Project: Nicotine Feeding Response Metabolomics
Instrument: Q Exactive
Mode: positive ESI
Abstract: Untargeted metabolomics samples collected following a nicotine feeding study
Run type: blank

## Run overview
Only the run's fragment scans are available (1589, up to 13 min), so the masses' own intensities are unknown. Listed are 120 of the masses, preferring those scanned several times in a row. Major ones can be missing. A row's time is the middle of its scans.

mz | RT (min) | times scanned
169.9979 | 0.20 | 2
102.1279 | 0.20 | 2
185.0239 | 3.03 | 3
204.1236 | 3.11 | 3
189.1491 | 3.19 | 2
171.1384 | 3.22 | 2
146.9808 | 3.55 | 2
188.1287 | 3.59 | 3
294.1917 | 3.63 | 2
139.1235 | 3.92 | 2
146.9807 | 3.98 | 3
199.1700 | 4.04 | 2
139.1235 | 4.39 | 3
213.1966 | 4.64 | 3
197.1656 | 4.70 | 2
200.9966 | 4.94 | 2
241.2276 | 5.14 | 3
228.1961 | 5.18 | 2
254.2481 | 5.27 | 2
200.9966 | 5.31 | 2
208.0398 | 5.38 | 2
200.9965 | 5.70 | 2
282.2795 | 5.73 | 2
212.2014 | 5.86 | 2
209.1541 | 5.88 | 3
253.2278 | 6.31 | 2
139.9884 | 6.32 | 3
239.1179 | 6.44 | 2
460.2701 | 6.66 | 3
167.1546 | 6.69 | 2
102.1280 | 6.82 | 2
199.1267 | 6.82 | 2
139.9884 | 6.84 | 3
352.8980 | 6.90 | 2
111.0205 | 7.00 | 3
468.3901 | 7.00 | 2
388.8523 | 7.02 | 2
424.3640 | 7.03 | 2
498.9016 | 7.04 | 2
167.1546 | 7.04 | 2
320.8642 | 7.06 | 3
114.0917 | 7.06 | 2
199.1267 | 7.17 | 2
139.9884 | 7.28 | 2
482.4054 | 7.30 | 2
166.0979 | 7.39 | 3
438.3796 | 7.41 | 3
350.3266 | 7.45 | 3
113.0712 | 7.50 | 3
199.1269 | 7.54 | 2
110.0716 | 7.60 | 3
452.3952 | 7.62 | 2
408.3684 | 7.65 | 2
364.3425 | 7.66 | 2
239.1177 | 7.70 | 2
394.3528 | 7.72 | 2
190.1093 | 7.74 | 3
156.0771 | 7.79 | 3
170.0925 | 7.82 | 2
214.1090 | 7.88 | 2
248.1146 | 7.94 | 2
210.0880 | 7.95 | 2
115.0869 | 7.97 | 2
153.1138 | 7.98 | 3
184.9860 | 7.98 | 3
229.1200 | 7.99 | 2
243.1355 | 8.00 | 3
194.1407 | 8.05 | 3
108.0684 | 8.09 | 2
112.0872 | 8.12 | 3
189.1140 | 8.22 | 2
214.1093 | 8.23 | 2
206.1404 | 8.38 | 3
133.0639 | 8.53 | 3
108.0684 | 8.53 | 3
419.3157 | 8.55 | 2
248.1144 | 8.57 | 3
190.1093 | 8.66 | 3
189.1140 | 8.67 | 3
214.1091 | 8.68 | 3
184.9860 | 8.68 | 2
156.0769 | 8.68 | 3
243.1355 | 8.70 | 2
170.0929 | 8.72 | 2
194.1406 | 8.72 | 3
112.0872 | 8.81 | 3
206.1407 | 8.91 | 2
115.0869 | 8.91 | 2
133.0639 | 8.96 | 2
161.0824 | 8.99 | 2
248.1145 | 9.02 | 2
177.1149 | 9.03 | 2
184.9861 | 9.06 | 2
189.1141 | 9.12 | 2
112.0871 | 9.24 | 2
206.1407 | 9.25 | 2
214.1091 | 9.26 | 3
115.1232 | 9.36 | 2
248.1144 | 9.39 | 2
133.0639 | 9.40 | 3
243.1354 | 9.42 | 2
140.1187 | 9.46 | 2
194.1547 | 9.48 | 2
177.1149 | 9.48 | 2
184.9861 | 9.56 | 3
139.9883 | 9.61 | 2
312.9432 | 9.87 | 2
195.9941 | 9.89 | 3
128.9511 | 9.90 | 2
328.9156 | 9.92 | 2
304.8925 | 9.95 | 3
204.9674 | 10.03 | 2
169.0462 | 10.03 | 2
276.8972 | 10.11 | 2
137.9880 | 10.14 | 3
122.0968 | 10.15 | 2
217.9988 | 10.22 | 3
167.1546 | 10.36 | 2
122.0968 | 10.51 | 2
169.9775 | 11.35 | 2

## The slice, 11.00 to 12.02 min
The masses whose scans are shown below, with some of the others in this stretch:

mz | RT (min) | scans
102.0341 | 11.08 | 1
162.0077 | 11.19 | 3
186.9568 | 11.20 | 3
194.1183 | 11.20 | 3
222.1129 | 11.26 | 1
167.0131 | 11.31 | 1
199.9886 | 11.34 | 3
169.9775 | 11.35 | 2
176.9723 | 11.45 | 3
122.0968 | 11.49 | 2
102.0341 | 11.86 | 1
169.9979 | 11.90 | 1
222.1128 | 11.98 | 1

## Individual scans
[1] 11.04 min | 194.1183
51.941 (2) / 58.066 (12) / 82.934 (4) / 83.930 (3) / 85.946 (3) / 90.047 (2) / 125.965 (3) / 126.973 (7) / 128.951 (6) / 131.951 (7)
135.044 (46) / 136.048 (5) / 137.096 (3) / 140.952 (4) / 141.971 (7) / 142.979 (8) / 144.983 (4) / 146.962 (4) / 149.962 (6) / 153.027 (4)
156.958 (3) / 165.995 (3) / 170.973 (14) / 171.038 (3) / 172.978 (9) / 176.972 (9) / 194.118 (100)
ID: Composition C11H16NO2+; not identified further. This scan alone may not settle the call.

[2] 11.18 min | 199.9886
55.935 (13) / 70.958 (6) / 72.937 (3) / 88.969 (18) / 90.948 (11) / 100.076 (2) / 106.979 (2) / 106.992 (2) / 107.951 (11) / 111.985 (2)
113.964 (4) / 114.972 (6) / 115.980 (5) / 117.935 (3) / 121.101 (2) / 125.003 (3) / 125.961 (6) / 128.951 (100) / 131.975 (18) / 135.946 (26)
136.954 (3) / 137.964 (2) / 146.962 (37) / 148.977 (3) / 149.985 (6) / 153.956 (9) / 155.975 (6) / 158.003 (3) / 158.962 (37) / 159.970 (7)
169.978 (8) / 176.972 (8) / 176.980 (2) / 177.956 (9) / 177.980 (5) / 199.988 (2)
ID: Likely inorganic or metal-containing ion. Estimated probability 0.80.

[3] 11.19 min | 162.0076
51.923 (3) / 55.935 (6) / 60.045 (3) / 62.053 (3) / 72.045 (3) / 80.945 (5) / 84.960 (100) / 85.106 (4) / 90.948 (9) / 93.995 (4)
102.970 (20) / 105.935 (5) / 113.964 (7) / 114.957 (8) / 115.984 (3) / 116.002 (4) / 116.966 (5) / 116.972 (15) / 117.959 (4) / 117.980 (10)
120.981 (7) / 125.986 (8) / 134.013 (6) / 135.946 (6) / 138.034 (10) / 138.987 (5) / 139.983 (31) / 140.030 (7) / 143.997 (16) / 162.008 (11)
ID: Likely inorganic or metal-containing ion. Estimated probability 0.80.

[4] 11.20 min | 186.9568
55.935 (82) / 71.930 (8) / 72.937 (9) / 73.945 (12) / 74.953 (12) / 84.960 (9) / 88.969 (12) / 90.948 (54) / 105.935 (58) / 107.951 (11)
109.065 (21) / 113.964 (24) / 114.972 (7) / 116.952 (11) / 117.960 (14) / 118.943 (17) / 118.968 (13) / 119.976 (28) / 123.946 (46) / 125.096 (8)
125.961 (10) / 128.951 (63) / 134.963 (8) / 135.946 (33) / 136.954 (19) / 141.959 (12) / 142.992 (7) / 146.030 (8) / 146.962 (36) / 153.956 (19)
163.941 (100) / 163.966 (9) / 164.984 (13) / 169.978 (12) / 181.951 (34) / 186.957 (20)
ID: Likely inorganic or metal-containing ion. Estimated probability 0.80.

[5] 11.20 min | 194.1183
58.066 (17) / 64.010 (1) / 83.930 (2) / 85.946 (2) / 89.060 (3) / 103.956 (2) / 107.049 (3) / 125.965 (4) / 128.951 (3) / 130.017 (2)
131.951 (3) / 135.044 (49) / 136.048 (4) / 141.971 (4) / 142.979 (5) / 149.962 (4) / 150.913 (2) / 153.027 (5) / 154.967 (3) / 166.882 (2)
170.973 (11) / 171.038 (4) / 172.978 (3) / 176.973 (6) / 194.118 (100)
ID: Likely formula C11H15NO2 ([M+H]+, ion C11H16NO2+). Estimated probability 0.93.
Assigned peaks:
58.066: C3H8N+ (loss of C8H8O2)
107.049: C7H7O+ (loss of C4H9NO)
135.044: C8H7O2+ (loss of C3H9N)
194.118: C11H16NO2+ (precursor)
Possible structures for C11H15NO2 [M+H]+ (probability):
24% Butyl 4-aminobenzoate, CCCCOC(=O)c1ccc(N)cc1
4% CC(N)CCc1ccc2cc1OCO2
4% CNC(C)Cc1cccc(C(=O)O)c1 (in silico)
68% not listed

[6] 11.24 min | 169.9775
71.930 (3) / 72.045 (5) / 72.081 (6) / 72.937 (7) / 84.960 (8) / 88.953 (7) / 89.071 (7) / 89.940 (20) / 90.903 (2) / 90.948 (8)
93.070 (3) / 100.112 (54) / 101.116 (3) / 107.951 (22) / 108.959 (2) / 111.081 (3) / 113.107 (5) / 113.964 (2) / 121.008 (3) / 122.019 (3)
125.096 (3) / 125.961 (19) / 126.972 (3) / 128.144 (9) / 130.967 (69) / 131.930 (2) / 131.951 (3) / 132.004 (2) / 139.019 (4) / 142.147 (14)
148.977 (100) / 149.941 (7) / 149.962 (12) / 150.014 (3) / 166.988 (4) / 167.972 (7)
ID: Likely iron adduct ion: FeC4H6N2O2+. Estimated probability 0.97.

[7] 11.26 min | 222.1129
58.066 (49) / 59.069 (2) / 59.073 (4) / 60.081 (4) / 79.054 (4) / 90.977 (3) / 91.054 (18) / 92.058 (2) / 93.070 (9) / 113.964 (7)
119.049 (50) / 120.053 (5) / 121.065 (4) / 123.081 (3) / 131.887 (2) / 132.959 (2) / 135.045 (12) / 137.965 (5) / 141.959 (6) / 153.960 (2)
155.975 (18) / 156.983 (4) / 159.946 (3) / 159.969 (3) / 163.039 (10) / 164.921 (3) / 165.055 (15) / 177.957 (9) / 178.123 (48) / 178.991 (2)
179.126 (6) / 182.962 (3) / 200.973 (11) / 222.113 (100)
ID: Composition C12H16NO3+; not identified further. Estimated probability 1.00.
Assigned peaks:
58.066: C3H8N+ (loss of C9H8O3)
60.081: C3H10N+ (loss of C9H6O3)
79.054: C6H7+ (loss of C6H9NO3)
91.054: C7H7+ (loss of C5H9NO3)
93.070: C7H9+ (loss of C5H7NO3)
119.049: C8H7O+ (loss of C4H9NO2)
121.065: C8H9O+ (loss of C4H7NO2)
123.081: C8H11O+ (loss of C4H5NO2)
135.045: C8H7O2+ (loss of C4H9NO)
163.039: C9H7O3+ (loss of C3H9N)
165.055: C9H9O3+ (loss of C3H7N)
178.123: C11H16NO+ (loss of CO2)
222.113: C12H16NO3+ (precursor)

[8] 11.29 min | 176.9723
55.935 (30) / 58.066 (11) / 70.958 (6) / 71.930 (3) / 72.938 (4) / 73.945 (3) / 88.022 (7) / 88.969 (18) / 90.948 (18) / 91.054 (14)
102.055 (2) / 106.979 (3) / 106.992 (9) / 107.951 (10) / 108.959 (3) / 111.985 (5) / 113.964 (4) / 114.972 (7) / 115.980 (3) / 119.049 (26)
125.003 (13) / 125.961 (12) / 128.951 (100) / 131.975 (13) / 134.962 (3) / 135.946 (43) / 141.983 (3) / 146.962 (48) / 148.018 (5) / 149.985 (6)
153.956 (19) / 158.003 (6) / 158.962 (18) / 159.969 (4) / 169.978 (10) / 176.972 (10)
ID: Likely inorganic or metal-containing ion. Estimated probability 0.80.

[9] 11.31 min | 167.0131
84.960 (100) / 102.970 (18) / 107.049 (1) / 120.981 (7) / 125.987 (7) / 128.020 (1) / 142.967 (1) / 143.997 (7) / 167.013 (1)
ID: Likely inorganic or metal-containing ion. Estimated probability 0.80.

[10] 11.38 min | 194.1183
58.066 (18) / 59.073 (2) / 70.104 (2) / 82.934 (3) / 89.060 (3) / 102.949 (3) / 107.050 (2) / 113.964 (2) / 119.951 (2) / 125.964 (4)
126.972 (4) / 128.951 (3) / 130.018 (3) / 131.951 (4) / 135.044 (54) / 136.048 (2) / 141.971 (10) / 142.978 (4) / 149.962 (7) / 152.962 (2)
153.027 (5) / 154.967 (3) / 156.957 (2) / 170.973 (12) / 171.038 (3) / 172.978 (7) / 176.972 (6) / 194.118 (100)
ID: Composition C11H16NO2+; not identified further. Estimated probability 0.99.
Assigned peaks:
58.066: C3H8N+ (loss of C8H8O2)
107.050: C7H7O+ (loss of C4H9NO)
135.044: C8H7O2+ (loss of C3H9N)
194.118: C11H16NO2+ (precursor)
Possible structures (probability):
6% 4-[2-(methylamino)propyl]benzoic acid, CNC(C)Cc1ccc(C(=O)O)cc1 as [M+H]+
6% 3,4-Methylenedioxy-N-methylamphetamine (MDMA), CNC(C)Cc1ccc2c(c1)OCO2 as [M+H]+
5% (4-carboxyphenyl)methyl-trimethylazanium, C[N+](C)(C)Cc1ccc(C(=O)O)cc1 as [M]+
83% not listed

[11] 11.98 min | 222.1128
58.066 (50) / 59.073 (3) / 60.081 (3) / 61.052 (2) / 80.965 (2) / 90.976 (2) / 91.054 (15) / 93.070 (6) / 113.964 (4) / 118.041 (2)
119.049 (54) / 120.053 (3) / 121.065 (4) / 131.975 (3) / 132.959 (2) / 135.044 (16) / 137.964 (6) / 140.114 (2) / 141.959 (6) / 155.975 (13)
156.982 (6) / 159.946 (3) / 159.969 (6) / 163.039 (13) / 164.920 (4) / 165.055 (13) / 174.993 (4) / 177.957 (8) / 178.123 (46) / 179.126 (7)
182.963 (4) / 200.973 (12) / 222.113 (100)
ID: Composition C12H16NO3+; not identified further. Estimated probability 1.00.
Assigned peaks:
58.066: C3H8N+ (loss of C9H8O3)
60.081: C3H10N+ (loss of C9H6O3)
91.054: C7H7+ (loss of C5H9NO3)
93.070: C7H9+ (loss of C5H7NO3)
119.049: C8H7O+ (loss of C4H9NO2)
121.065: C8H9O+ (loss of C4H7NO2)
135.044: C8H7O2+ (loss of C4H9NO)
163.039: C9H7O3+ (loss of C3H9N)
165.055: C9H9O3+ (loss of C3H7N)
178.123: C11H16NO+ (loss of CO2)
222.113: C12H16NO3+ (precursor)

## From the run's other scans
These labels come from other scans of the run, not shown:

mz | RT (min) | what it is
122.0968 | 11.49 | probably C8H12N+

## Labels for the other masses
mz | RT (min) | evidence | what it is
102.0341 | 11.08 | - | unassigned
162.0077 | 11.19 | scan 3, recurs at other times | probably an inorganic or metal-containing ion (perhaps background, or a peak's tail)
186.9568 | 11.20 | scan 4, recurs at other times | probably an inorganic or metal-containing ion (perhaps background, or a peak's tail)
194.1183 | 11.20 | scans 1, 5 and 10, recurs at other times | probably C11H15NO2 [M+H]+ (perhaps background, or a peak's tail)
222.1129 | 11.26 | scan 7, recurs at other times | C12H16NO3+ (perhaps background, or a peak's tail)
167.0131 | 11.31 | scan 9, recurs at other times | probably an inorganic or metal-containing ion (perhaps background, or a peak's tail)
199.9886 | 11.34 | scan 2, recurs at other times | probably an inorganic or metal-containing ion (perhaps background, or a peak's tail)
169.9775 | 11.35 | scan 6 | probably an iron adduct ion
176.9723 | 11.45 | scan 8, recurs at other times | probably an inorganic or metal-containing ion (perhaps background, or a peak's tail)
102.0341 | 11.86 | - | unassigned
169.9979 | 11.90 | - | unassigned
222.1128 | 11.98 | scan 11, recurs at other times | C12H16NO3+ (perhaps background, or a peak's tail)